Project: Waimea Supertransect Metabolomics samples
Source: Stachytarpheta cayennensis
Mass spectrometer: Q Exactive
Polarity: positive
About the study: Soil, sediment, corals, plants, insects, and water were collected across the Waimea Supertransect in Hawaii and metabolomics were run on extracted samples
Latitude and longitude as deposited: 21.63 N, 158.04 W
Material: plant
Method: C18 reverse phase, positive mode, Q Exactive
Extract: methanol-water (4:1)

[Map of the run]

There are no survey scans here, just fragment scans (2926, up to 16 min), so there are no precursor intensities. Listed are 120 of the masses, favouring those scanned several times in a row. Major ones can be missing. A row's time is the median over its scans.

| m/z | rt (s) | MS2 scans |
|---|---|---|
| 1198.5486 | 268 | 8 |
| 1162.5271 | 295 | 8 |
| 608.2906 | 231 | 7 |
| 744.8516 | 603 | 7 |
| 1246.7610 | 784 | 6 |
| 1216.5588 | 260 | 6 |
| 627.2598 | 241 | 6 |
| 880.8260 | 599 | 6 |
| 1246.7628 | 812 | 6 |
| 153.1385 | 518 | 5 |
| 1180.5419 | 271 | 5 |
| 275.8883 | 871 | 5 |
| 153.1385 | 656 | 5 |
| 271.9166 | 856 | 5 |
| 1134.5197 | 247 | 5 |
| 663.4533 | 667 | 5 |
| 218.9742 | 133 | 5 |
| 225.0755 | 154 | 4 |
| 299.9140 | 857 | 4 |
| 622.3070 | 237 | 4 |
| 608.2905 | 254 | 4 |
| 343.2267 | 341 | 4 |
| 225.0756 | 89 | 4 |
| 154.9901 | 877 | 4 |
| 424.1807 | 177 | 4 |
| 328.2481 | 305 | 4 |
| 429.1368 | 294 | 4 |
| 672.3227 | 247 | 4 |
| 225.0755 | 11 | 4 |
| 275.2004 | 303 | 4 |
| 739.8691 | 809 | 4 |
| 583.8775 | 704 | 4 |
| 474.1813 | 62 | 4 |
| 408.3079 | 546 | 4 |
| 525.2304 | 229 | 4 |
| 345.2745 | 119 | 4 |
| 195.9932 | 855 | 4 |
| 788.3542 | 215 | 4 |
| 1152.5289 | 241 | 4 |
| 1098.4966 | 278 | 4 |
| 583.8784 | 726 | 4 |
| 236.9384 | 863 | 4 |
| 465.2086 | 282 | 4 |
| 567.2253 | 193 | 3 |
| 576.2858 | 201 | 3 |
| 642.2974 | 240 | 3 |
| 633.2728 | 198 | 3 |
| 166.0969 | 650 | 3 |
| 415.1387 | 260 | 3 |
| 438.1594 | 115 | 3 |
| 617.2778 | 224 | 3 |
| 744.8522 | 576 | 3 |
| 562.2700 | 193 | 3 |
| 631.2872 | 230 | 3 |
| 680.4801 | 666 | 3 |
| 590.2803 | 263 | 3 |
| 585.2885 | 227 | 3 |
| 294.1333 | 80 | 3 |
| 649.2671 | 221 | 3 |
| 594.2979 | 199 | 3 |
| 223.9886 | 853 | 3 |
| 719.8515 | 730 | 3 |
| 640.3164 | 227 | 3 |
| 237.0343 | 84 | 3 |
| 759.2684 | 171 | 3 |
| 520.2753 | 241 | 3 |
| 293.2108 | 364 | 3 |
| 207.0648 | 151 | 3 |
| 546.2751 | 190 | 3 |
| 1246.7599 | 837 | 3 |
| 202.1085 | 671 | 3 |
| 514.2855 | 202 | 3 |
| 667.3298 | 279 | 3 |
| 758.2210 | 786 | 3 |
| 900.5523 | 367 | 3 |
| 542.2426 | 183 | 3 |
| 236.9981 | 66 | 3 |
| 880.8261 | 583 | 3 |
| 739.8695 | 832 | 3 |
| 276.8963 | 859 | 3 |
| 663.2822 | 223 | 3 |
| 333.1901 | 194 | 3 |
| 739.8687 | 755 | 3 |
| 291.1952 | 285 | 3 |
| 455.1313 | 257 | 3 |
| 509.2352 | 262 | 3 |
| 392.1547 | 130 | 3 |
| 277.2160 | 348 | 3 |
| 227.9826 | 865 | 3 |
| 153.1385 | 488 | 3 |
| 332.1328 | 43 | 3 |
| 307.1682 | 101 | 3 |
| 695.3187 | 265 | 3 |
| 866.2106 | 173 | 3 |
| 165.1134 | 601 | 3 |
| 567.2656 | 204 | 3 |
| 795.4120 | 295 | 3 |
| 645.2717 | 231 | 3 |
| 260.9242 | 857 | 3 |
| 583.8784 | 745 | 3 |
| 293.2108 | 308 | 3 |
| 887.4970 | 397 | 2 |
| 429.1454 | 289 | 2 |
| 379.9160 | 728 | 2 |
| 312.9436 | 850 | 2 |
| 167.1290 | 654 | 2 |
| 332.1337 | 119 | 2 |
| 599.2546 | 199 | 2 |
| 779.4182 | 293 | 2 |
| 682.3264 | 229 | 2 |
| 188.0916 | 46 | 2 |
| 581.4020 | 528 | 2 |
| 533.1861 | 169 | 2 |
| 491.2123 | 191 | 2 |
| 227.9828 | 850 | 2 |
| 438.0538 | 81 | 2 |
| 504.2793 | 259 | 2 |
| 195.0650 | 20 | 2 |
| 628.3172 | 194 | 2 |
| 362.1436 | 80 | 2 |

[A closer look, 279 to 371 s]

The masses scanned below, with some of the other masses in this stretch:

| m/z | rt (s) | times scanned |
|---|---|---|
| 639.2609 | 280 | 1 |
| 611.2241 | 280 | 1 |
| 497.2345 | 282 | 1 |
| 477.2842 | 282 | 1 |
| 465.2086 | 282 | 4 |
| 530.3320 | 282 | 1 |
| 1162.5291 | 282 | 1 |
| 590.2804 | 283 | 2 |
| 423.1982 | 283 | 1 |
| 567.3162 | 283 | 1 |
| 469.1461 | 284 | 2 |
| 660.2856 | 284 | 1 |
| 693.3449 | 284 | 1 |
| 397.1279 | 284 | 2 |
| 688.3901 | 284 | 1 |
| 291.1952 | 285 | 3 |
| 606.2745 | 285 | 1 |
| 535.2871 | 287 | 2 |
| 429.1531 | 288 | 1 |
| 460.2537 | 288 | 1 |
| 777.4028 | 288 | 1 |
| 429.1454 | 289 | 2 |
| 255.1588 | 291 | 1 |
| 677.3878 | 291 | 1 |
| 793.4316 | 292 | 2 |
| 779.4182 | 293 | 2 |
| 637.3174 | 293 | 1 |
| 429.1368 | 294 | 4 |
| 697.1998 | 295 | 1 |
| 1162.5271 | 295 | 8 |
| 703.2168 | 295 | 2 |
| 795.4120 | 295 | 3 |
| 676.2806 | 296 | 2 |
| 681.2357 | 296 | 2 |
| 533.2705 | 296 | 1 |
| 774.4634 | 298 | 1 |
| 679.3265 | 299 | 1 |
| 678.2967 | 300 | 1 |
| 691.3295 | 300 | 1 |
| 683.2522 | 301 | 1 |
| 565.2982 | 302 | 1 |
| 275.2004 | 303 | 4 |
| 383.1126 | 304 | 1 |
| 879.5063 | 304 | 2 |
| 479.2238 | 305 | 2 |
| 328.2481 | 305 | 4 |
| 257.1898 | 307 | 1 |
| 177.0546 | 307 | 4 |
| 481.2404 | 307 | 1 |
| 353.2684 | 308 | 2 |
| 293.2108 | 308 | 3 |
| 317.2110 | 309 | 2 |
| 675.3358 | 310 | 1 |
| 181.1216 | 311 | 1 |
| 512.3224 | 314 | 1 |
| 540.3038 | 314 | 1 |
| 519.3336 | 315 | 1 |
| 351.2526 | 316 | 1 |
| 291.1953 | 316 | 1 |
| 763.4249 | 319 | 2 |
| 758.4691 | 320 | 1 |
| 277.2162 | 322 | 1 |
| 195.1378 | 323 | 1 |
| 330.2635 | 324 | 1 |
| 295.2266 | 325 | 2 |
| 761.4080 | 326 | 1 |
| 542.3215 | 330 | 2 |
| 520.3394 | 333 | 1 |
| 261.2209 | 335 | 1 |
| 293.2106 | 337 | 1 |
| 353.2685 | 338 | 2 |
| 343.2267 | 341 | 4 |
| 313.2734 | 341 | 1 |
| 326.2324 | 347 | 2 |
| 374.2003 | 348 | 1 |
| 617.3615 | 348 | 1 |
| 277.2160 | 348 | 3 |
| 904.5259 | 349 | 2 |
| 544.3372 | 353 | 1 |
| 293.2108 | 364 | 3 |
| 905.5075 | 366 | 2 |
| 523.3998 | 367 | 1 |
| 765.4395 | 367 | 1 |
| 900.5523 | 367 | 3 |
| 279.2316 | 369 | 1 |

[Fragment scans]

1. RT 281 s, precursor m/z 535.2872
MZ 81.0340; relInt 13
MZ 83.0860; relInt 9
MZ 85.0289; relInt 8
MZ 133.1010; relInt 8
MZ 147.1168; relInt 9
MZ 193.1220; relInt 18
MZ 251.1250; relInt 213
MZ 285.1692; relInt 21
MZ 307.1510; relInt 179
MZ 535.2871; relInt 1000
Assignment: Likely formula C27H44O9 ([M+Na]+, ion C27H44NaO9+). (p = 0.99).
Fragment ions:
- 81.0340 = C5H5O+
- 83.0860 = C6H11+
- 147.1168 = C11H15+
- 193.1220 = C12H17O2+
- 251.1250 = C12H20NaO4+
- 285.1692 = C15H25O5+
- 535.2871 = C27H44NaO9+ (precursor)

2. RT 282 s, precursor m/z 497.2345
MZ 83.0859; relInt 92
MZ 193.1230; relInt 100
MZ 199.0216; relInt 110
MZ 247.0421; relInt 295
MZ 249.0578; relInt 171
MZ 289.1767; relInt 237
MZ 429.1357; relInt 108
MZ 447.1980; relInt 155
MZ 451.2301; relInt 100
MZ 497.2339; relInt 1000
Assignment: Precursor loses CH2O2 to 451.2301. Fragments with one fitting formula: 83.0859 C6H11+.

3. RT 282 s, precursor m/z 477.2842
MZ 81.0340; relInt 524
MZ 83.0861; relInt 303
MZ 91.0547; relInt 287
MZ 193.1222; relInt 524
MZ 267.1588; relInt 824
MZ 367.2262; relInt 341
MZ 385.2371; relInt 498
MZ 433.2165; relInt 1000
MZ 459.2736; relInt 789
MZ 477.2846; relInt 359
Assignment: Composition C27H41O7+; not identified further. (p = 0.95).
Fragment ions:
- 81.0340 = C5H5O+
- 83.0861 = C6H11+
- 91.0547 = C7H7+
- 193.1222 = C12H17O2+
- 267.1588 = C15H23O4+
- 367.2262 = C24H31O3+
- 385.2371 = C24H33O4+ loss of C3H8O3
- 459.2736 = C27H39O6+ loss of H2O
- 477.2846 = C27H41O7+ (precursor)

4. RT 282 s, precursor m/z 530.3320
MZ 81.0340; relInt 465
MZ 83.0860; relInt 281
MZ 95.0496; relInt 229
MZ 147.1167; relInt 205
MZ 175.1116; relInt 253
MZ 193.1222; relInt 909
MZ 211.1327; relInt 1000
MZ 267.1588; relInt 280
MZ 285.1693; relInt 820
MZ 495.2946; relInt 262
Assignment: Elutes with scan 1, and the two masses fit one molecule, C27H44O9, as [M+Na]+ there and [M+NH4]+ here. So this ion is probably C27H48NO9+.
Fragment ions:
- 81.0340 = C5H5O+
- 83.0860 = C6H11+
- 95.0496 = C6H7O+
- 147.1167 = C11H15+
- 175.1116 = C12H15O+
- 193.1222 = C12H17O2+
- 211.1327 = C12H19O3+
- 267.1588 = C15H23O4+
- 285.1693 = C15H25O5+
- 495.2946 = C27H43O8+ loss of H2O + NH3

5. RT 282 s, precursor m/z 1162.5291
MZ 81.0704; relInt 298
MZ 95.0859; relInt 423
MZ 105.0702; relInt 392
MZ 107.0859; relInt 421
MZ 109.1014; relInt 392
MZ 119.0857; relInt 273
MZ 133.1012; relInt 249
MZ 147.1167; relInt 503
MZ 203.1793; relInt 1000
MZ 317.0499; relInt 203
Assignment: Fragments with one fitting formula: 147.1167 C11H15+, 133.1012 C10H13+, 119.0857 C9H11+, 109.1014 C8H13+, 107.0859 C8H11+, 105.0702 C8H9+, 95.0859 C7H11+, 81.0704 C6H9+.

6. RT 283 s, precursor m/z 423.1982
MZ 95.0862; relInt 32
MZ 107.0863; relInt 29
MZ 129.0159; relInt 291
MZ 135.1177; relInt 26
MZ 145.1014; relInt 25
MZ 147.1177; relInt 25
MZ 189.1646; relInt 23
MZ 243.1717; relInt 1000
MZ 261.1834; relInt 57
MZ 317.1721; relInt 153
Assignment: Formula candidates: C20H32NaO8+, score 0.41.

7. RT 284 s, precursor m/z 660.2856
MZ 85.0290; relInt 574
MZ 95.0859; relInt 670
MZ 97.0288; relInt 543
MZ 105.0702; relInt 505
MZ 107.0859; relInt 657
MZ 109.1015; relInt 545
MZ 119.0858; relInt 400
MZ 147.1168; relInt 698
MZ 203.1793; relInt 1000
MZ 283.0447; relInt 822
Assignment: Best ion formula, uncertain: C30H46NO15+. (p = 0.55).
Fragment ions:
- 85.0290 = C4H5O2+
- 95.0859 = C7H11+
- 97.0288 = C5H5O2+
- 105.0702 = C8H9+
- 107.0859 = C8H11+
- 109.1015 = C8H13+
- 119.0858 = C9H11+
- 147.1168 = C11H15+
- 203.1793 = C15H23+
- 283.0447 = C12H11O8+

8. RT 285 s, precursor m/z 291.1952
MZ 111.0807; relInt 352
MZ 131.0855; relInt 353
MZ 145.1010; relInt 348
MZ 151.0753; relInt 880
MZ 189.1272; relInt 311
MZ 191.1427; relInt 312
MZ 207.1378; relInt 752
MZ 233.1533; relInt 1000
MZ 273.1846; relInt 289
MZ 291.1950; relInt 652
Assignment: Composition C18H27O3+; not identified further. (p = 0.99).
Fragment ions:
- 111.0807 = C7H11O+
- 131.0855 = C10H11+
- 145.1010 = C11H13+
- 151.0753 = C9H11O2+
- 189.1272 = C13H17O+
- 191.1427 = C13H19O+
- 207.1378 = C13H19O2+ loss of C5H8O
- 233.1533 = C15H21O2+ loss of C3H6O
- 273.1846 = C18H25O2+ loss of H2O
- 291.1950 = C18H27O3+ (precursor)

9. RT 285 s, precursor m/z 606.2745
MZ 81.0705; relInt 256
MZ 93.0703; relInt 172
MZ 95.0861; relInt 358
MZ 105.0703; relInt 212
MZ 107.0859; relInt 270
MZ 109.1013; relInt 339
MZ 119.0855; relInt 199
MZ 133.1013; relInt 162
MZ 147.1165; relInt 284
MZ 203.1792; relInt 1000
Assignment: Likely formula C27H40O14 ([M+NH4]+, ion C27H44NO14+). (p = 0.89).
Fragment ions:
- 81.0705 = C6H9+
- 93.0703 = C7H9+
- 95.0861 = C7H11+
- 105.0703 = C8H9+
- 107.0859 = C8H11+
- 109.1013 = C8H13+
- 119.0855 = C9H11+
- 133.1013 = C10H13+
- 147.1165 = C11H15+
- 203.1792 = C15H23+

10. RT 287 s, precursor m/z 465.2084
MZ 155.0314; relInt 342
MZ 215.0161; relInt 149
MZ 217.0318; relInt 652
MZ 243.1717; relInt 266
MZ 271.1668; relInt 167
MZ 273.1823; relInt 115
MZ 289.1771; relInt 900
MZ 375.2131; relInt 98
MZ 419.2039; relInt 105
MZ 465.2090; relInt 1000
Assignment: Likely formula C22H34O9 ([M+Na]+, ion C22H34NaO9+). (p = 0.99).
Fragment ions:
- 155.0314 = C5H8NaO4+
- 215.0161 = C6H8NaO7+
- 217.0318 = C6H10NaO7+
- 243.1717 = C15H24NaO+
- 271.1668 = C16H24NaO2+
- 273.1823 = C16H26NaO2+
- 289.1771 = C16H26NaO3+
- 419.2039 = C21H32NaO7+ loss of CH2O2
- 465.2090 = C22H34NaO9+ (precursor)

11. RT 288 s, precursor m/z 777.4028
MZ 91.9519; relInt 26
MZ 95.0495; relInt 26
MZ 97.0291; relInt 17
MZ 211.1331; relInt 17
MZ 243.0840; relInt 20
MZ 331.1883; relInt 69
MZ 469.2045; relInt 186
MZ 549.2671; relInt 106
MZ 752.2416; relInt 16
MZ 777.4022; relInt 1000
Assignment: Best ion formula, uncertain: C39H62NaO14+. (p = 0.76).
Fragment ions:
- 95.0495 = C6H7O+
- 97.0291 = C5H5O2+
- 211.1331 = C12H19O3+
- 243.0840 = C9H16NaO6+
- 331.1883 = C18H28NaO4+
- 469.2045 = C21H34NaO10+
- 549.2671 = C27H42NaO10+
- 777.4022 = C39H62NaO14+ (precursor)

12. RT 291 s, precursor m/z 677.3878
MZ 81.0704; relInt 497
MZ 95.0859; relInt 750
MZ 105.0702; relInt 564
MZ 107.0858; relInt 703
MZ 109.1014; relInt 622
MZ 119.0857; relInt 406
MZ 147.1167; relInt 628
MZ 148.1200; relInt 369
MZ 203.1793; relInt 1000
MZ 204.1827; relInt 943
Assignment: Fragments with one fitting formula: 147.1167 C11H15+, 119.0857 C9H11+, 109.1014 C8H13+, 107.0858 C8H11+, 105.0702 C8H9+, 95.0859 C7H11+, 81.0704 C6H9+.

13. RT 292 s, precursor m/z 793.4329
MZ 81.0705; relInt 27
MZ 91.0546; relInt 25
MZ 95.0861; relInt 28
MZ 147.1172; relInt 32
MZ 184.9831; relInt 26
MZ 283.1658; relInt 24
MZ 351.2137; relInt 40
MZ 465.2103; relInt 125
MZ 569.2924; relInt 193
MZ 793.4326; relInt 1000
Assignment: Best ion formula, uncertain: C40H66NaO14+. (p = 0.56).
Fragment ions:
- 81.0705 = C6H9+
- 91.0546 = C7H7+
- 95.0861 = C7H11+
- 147.1172 = C11H15+
- 351.2137 = C18H32NaO5+
- 465.2103 = C22H34NaO9+
- 569.2924 = C27H46NaO11+
- 793.4326 = C40H66NaO14+ (precursor)

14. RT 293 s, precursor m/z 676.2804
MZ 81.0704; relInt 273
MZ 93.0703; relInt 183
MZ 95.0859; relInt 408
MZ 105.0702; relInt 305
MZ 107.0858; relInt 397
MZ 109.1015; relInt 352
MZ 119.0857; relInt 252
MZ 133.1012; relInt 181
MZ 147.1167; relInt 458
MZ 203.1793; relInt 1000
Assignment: Likely formula C30H42O16 ([M+NH4]+, ion C30H46NO16+). (p = 0.83).
Fragment ions:
- 81.0704 = C6H9+
- 93.0703 = C7H9+
- 95.0859 = C7H11+
- 105.0702 = C8H9+
- 107.0858 = C8H11+
- 109.1015 = C8H13+
- 119.0857 = C9H11+
- 133.1012 = C10H13+
- 147.1167 = C11H15+
- 203.1793 = C15H23+

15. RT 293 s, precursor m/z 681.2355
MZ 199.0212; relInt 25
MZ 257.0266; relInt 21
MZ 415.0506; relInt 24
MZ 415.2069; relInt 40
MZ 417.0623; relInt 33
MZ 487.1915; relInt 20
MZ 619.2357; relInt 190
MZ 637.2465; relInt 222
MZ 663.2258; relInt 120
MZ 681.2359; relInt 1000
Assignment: Comes out with scan 14, and together they fit one molecule, C30H42O16, as [M+NH4]+ there and [M+Na]+ here. That would make the ion C30H42NaO16+.
Fragment ions:
- 199.0212 = C6H8NaO6+
- 257.0266 = C8H10NaO8+
- 619.2357 = C29H40NaO13+ loss of CH2O3
- 637.2465 = C29H42NaO14+ loss of CO2
- 663.2258 = C30H40NaO15+ loss of H2O
- 681.2359 = C30H42NaO16+ (precursor)

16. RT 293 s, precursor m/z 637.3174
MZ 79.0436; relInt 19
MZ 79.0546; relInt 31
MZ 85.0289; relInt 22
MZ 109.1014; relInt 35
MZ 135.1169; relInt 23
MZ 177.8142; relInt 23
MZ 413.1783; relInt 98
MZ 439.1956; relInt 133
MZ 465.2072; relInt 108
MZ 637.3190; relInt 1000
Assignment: Fragments with one fitting formula: 135.1169 C10H15+, 109.1014 C8H13+, 85.0289 C4H5O2+, 79.0546 C6H7+.

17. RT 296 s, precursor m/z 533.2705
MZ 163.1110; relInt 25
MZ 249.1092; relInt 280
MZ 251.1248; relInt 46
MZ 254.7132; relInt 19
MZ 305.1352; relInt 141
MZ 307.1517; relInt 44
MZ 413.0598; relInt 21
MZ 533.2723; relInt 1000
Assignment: Likely formula C27H42O9 ([M+Na]+, ion C27H42NaO9+). (p = 0.89).
Fragment ions:
- 249.1092 = C12H18NaO4+
- 307.1517 = C15H24NaO5+
- 533.2723 = C27H42NaO9+ (precursor)

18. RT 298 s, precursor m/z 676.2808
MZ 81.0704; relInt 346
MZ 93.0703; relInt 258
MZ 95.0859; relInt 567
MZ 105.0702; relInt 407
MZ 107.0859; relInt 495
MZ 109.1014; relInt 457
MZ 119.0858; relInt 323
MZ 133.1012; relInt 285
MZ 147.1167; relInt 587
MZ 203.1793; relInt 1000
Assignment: Likely formula C30H42O16 ([M+NH4]+, ion C30H46NO16+). (p = 0.83).
Fragment ions:
- 81.0704 = C6H9+
- 93.0703 = C7H9+
- 95.0859 = C7H11+
- 105.0702 = C8H9+
- 107.0859 = C8H11+
- 109.1014 = C8H13+
- 119.0858 = C9H11+
- 133.1012 = C10H13+
- 147.1167 = C11H15+
- 203.1793 = C15H23+

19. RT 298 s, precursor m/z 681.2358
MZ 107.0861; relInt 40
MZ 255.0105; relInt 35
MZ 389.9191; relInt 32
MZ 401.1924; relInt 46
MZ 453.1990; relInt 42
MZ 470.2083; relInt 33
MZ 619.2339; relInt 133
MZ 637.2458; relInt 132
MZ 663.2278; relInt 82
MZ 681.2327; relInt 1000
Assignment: Appears at about the same time as scan 14, and together they fit one molecule, C30H42O16, as [M+NH4]+ there and [M+Na]+ here. Without that clue: Formula C33H38F2O13 ([M+H]+), rings plus double bonds: 14. No structure assigned.
Fragment ions:
- 255.0105 = C11H5F2O5+
- 470.2083 = C30H30O5+•
- 619.2339 = C32H37F2O10+ loss of CH2O3
- 637.2458 = C32H39F2O11+ loss of CO2
- 663.2278 = C33H37F2O12+ loss of H2O
- 681.2327 = C33H39F2O13+ (precursor)

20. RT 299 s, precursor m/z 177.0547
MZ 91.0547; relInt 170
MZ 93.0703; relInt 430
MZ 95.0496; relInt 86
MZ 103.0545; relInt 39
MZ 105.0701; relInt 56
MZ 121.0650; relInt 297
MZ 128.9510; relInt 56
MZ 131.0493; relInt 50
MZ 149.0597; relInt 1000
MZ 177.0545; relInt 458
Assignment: Composition C10H9O3+; not identified further. (p = 1.00).
Fragment ions:
- 91.0547 = C7H7+ loss of C3H2O3
- 93.0703 = C7H9+ loss of C3O3
- 95.0496 = C6H7O+ loss of C4H2O2
- 105.0701 = C8H9+ loss of C2O3
- 121.0650 = C8H9O+ loss of C2O2
- 131.0493 = C9H7O+ loss of CH2O2
- 149.0597 = C9H9O2+ loss of CO
- 177.0545 = C10H9O3+ (precursor)

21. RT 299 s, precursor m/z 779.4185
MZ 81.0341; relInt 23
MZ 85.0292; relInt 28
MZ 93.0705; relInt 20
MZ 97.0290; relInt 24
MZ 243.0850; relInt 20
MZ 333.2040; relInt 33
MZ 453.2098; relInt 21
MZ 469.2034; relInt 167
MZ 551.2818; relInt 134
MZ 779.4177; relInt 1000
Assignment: Likely formula C39H64O14 ([M+Na]+, ion C39H64NaO14+). (p = 0.70).
Fragment ions:
- 81.0341 = C5H5O+
- 85.0292 = C4H5O2+
- 93.0705 = C7H9+
- 97.0290 = C5H5O2+
- 243.0850 = C9H16NaO6+
- 333.2040 = C18H30NaO4+
- 453.2098 = C21H34NaO9+
- 551.2818 = C27H44NaO10+
- 779.4177 = C39H64NaO14+ (precursor)

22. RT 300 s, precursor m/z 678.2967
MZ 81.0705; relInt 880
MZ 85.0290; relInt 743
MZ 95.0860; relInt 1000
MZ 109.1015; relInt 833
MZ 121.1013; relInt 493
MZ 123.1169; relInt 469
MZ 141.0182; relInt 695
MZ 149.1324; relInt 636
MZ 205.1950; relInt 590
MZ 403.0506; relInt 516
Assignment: Likely formula C30H44O16 ([M+NH4]+, ion C30H48NO16+). (p = 0.94).
Fragment ions:
- 81.0705 = C6H9+
- 85.0290 = C4H5O2+
- 95.0860 = C7H11+
- 109.1015 = C8H13+
- 121.1013 = C9H13+
- 123.1169 = C9H15+
- 141.0182 = C6H5O4+
- 149.1324 = C11H17+
- 205.1950 = C15H25+
- 403.0506 = C15H15O13+

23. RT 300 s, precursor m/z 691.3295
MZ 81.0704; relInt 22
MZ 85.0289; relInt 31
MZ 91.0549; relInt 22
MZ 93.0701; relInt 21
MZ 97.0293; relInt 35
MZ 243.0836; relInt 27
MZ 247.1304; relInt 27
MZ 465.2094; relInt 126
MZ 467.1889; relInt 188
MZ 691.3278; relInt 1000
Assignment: Likely formula C34H52O13 ([M+Na]+, ion C34H52NaO13+). (p = 0.81).
Fragment ions:
- 81.0704 = C6H9+
- 85.0289 = C4H5O2+
- 91.0549 = C7H7+
- 93.0701 = C7H9+
- 97.0293 = C5H5O2+
- 243.0836 = C9H16NaO6+
- 247.1304 = C13H20NaO3+
- 465.2094 = C22H34NaO9+
- 467.1889 = C21H32NaO10+
- 691.3278 = C34H52NaO13+ (precursor)

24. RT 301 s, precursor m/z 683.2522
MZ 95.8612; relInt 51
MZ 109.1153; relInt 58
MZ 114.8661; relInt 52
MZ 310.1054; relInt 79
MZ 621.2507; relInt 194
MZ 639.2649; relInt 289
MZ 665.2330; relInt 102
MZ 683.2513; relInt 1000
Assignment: Elutes with scan 22, and the two masses fit one molecule, C30H44O16, as [M+NH4]+ there and [M+Na]+ here. So this ion is probably C30H44NaO16+.
Fragment ions:
- 310.1054 = C15H18O7+•
- 621.2507 = C29H42NaO13+ loss of CH2O3
- 639.2649 = C29H44NaO14+ loss of CO2
- 683.2513 = C30H44NaO16+ (precursor)

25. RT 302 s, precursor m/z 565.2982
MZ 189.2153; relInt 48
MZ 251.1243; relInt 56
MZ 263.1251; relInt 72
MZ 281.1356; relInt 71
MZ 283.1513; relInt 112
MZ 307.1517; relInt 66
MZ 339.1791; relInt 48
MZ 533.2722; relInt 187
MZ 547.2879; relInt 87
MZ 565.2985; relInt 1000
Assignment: Best ion formula, uncertain: C28H46NaO10+. (p = 0.75).
Fragment ions:
- 263.1251 = C13H20NaO4+
- 281.1356 = C13H22NaO5+
- 283.1513 = C13H24NaO5+
- 307.1517 = C15H24NaO5+
- 339.1791 = C16H28NaO6+
- 533.2722 = C27H42NaO9+ loss of CH4O
- 547.2879 = C28H44NaO9+ loss of H2O
- 565.2985 = C28H46NaO10+ (precursor)

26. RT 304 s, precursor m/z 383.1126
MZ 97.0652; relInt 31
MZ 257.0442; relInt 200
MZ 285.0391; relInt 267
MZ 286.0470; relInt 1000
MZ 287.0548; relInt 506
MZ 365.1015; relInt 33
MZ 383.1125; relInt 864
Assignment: Likely formula C21H18O7 ([M+H]+, ion C21H19O7+). (p = 0.71).
Fragment ions:
- 257.0442 = C14H9O5+
- 285.0391 = C15H9O6+ loss of C6H10O
- 286.0470 = C15H10O6+•
- 287.0548 = C15H11O6+ loss of C6H8O
- 383.1125 = C21H19O7+ (precursor)

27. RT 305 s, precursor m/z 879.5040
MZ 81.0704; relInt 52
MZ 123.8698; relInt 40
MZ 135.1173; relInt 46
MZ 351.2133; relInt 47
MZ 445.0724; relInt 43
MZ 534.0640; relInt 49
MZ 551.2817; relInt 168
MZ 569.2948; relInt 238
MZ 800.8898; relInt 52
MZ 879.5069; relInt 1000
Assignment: Fragments with one fitting formula: 135.1173 C10H15+, 81.0704 C6H9+.

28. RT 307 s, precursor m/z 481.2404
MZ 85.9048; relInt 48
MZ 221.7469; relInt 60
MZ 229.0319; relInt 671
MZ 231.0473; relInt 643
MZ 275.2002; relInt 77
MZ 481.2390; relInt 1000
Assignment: Formula candidates: C23H38NaO9+, score 0.41.

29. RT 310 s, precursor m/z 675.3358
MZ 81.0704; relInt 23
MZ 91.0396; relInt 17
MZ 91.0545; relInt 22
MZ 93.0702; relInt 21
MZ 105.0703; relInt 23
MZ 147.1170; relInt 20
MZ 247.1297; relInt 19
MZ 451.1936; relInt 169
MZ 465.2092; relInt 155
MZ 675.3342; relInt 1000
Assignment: Fragments with one fitting formula: 147.1170 C11H15+, 105.0703 C8H9+, 93.0702 C7H9+, 91.0545 C7H7+, 91.0396 C3H7O3+, 81.0704 C6H9+.

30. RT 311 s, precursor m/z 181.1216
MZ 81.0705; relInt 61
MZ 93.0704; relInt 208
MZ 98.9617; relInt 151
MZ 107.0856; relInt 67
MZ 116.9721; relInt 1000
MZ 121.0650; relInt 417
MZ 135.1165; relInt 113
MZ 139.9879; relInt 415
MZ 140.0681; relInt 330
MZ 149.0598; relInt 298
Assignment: Composition C11H17O2+; not identified further. Some main peaks are unassigned, so the spectrum may be mixed.

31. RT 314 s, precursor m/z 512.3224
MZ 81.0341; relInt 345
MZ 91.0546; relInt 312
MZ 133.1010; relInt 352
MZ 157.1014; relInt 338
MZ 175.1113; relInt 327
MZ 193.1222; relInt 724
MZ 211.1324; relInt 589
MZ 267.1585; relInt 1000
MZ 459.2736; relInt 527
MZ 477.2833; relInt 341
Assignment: Likely formula C27H42O8 ([M+NH4]+, ion C27H46NO8+). (p = 0.96).
Fragment ions:
- 81.0341 = C5H5O+
- 91.0546 = C7H7+
- 133.1010 = C10H13+
- 157.1014 = C12H13+
- 175.1113 = C12H15O+
- 193.1222 = C12H17O2+
- 211.1324 = C12H19O3+
- 459.2736 = C27H39O6+ loss of 2 H2O + NH3

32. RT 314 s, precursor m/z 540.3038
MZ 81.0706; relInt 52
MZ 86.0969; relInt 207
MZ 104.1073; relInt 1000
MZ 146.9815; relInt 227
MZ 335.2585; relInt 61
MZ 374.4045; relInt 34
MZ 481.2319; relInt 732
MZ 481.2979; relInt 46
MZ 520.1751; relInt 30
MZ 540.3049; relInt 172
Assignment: Likely formula C26H48NO7P ([M+Na]+, ion C26H48NNaO7P+). (p = 0.98).
Fragment ions:
- 81.0706 = C6H9+
- 86.0969 = C5H12N+
- 104.1073 = C5H14NO+
- 146.9815 = C2H5NaO4P+
- 335.2585 = C21H35O3+
- 481.2319 = C23H39NaO7P+ loss of C3H9N
- 540.3049 = C26H48NNaO7P+ (precursor)

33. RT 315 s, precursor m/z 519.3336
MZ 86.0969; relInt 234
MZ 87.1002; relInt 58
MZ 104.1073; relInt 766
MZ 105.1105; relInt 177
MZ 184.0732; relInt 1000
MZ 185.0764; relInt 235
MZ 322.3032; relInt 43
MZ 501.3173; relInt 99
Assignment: Fragments with one fitting formula: 104.1073 C5H14NO+, 86.0969 C5H12N+.

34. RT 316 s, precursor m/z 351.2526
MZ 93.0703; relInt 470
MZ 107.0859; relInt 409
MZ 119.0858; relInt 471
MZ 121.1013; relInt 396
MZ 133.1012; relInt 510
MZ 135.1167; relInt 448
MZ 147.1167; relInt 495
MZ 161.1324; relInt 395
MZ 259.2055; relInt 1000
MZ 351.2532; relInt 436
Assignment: Likely formula C21H34O4 ([M+H]+, ion C21H35O4+). (p = 0.92).
Fragment ions:
- 93.0703 = C7H9+
- 107.0859 = C8H11+
- 119.0858 = C9H11+
- 121.1013 = C9H13+
- 133.1012 = C10H13+
- 135.1167 = C10H15+
- 147.1167 = C11H15+
- 161.1324 = C12H17+
- 259.2055 = C18H27O+ loss of C3H8O3
- 351.2532 = C21H35O4+ (precursor)

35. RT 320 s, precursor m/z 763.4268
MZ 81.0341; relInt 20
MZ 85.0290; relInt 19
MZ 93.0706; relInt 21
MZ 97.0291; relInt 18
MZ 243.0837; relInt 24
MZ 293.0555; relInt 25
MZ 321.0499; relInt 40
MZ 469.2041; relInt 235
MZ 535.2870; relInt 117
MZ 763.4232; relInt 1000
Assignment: Fragments with one fitting formula: 97.0291 C5H5O2+, 93.0706 C7H9+, 85.0290 C4H5O2+, 81.0341 C5H5O+.

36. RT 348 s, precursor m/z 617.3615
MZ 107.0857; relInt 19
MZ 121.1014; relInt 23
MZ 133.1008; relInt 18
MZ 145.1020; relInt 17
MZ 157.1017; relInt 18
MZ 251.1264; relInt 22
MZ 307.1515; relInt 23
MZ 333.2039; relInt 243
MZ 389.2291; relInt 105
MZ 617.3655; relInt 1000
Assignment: Fragments with one fitting formula: 157.1017 C12H13+, 145.1020 C11H13+, 121.1014 C9H13+, 107.0857 C8H11+.

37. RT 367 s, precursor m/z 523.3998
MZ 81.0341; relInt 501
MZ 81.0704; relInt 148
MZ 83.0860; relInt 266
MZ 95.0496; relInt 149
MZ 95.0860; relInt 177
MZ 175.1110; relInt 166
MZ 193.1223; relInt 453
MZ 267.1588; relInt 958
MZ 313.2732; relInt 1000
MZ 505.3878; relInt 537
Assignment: Likely formula C31H54O6 ([M+H]+, ion C31H55O6+). (p = 0.80).
Fragment ions:
- 81.0341 = C5H5O+
- 81.0704 = C6H9+
- 83.0860 = C6H11+
- 95.0496 = C6H7O+
- 95.0860 = C7H11+
- 193.1223 = C12H17O2+
- 267.1588 = C15H23O4+
- 313.2732 = C19H37O3+

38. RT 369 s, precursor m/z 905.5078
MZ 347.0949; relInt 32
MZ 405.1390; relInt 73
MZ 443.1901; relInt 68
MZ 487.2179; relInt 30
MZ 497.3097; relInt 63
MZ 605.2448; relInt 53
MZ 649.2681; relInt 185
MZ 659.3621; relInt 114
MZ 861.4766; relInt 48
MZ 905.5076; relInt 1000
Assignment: Not annotated.

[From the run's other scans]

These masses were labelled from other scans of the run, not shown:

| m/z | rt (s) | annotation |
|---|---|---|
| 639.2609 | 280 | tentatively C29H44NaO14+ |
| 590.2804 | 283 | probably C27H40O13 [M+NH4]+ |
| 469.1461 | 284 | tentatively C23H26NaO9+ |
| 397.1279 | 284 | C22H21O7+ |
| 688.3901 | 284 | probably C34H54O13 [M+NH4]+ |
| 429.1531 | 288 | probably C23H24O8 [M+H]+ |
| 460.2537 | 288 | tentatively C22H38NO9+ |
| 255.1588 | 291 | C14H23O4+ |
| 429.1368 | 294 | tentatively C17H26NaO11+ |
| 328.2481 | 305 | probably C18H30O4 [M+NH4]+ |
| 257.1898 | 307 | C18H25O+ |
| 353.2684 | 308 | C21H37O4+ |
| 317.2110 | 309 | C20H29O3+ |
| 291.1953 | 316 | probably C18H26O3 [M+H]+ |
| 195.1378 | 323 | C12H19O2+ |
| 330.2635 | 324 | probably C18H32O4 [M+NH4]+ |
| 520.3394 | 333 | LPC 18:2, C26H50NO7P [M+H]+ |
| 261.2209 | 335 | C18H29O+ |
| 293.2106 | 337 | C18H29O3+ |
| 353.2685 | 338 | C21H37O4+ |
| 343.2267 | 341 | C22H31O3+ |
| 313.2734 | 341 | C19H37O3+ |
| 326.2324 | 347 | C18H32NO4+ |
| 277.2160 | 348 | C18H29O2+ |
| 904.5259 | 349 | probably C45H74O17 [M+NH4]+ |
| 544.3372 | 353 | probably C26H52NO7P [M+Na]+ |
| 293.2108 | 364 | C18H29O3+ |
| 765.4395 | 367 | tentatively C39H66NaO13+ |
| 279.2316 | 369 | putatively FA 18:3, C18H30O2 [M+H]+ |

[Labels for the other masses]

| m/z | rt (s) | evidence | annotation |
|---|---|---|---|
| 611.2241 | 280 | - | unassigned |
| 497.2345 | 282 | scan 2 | unassigned |
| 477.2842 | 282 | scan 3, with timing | probably [M+H-2H2O]+ of the molecule that gives 530.3320 (C27H44O9) |
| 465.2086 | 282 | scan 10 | probably C22H34O9 [M+Na]+ |
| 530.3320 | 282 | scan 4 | probably C27H44O9 [M+NH4]+ |
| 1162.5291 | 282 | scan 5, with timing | probably [2M+NH4]+ of the molecule that gives 590.2804 (C27H40O13) |
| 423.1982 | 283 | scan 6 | unassigned |
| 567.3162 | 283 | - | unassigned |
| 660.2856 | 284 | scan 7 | tentatively C30H46NO15+ |
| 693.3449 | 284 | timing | probably [M+Na]+ of the molecule that gives 688.3901 (C34H54O13) |
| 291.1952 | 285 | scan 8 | C18H27O3+ |
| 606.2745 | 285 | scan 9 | probably C27H40O14 [M+NH4]+ |
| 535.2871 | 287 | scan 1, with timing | probably [M+Na]+ of the molecule that gives 530.3320 (C27H44O9) |
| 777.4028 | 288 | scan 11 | tentatively C39H62NaO14+ |
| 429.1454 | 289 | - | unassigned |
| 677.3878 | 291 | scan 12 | unassigned |
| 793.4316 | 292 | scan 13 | tentatively C40H66NaO14+ |
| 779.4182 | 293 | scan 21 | probably C39H64O14 [M+Na]+ |
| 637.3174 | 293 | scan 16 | unassigned |
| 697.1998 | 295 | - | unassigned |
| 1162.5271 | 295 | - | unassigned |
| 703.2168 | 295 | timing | probably [M+2Na-H]+ of the molecule that gives 676.2806 (C30H42O16) |
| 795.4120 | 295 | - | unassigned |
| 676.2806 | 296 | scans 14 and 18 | probably C30H42O16 [M+NH4]+ |
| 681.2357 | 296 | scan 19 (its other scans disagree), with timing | probably C33H38F2O13 [M+H]+, though it may just be [M+Na]+ of the molecule that gives 676.2806 (C30H42O16) |
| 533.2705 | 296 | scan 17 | probably C27H42O9 [M+Na]+ |
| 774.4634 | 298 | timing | probably [M+NH4]+ of the molecule that gives 779.4182 (C39H64O14) |
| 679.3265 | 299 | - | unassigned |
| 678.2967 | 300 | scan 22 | probably C30H44O16 [M+NH4]+ |
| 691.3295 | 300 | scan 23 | probably C34H52O13 [M+Na]+ |
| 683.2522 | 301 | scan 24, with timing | probably [M+Na]+ of the molecule that gives 678.2967 (C30H44O16) |
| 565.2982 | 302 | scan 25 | tentatively C28H46NaO10+ |
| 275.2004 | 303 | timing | probably [M+H-2H2O]+ of the molecule that gives 328.2481 (C18H30O4) |
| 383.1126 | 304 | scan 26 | probably C21H18O7 [M+H]+ |
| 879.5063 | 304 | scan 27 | unassigned |
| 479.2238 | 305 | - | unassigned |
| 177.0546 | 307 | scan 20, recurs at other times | C10H9O3+ (perhaps background, or a peak's tail) |
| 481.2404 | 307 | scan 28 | unassigned |
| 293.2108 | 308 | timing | probably [M+H-H2O]+ of the molecule that gives 328.2481 (C18H30O4) |
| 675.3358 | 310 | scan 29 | unassigned |
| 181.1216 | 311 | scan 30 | probably C11H17O2+ (the spectrum may be mixed) |
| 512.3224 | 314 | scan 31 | probably C27H42O8 [M+NH4]+ |
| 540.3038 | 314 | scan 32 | probably C26H48NO7P [M+Na]+ |
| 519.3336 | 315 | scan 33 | unassigned |
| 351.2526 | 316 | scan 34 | probably C21H34O4 [M+H]+ |
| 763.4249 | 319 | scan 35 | unassigned |
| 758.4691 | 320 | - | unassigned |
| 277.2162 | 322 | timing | probably [M+H-2H2O]+ of the molecule that gives 330.2635 (C18H32O4) |
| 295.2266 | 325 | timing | probably [M+H-H2O]+ of the molecule that gives 330.2635 (C18H32O4) |
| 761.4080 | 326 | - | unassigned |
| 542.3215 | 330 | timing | probably [M+Na]+ of the molecule that gives 520.3394 (LPC 18:2) |
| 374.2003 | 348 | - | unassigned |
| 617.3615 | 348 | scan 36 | unassigned |
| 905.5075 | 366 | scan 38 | unassigned |
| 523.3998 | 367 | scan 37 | probably C31H54O6 [M+H]+ |
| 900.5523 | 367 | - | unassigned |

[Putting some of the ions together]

- At 282 s, 3 masses probably come from one molecule, C27H44O9: 530.3320 [M+NH4]+, 535.2871 [M+Na]+ and 477.2842 [M+H-2H2O]+.
- At 283 s, 2 masses probably come from one molecule, C27H40O13: 590.2804 [M+NH4]+ and 1162.5291 [2M+NH4]+.
- At 284 s, 2 masses probably come from one molecule, C34H54O13: 688.3901 [M+NH4]+ and 693.3449 [M+Na]+.
- At 293 s, 2 masses probably come from one molecule, C39H64O14: 779.4182 [M+Na]+ and 774.4634 [M+NH4]+.
- At 296 s, 2 masses probably come from one molecule, C30H42O16: 676.2806 [M+NH4]+ and 703.2168 [M+2Na-H]+.
- At 300 s, 2 masses probably come from one molecule, C30H44O16: 678.2967 [M+NH4]+ and 683.2522 [M+Na]+.
- At 305 s, 3 masses probably come from one molecule, C18H30O4: 328.2481 [M+NH4]+, 293.2108 [M+H-H2O]+ and 275.2004 [M+H-2H2O]+.
- At 324 s, 3 masses probably come from one molecule, C18H32O4: 330.2635 [M+NH4]+, 295.2266 [M+H-H2O]+ and 277.2162 [M+H-2H2O]+.
- At 333 s, 2 masses probably come from one molecule, LPC 18:2 (C26H50NO7P): 520.3394 [M+H]+ and 542.3215 [M+Na]+.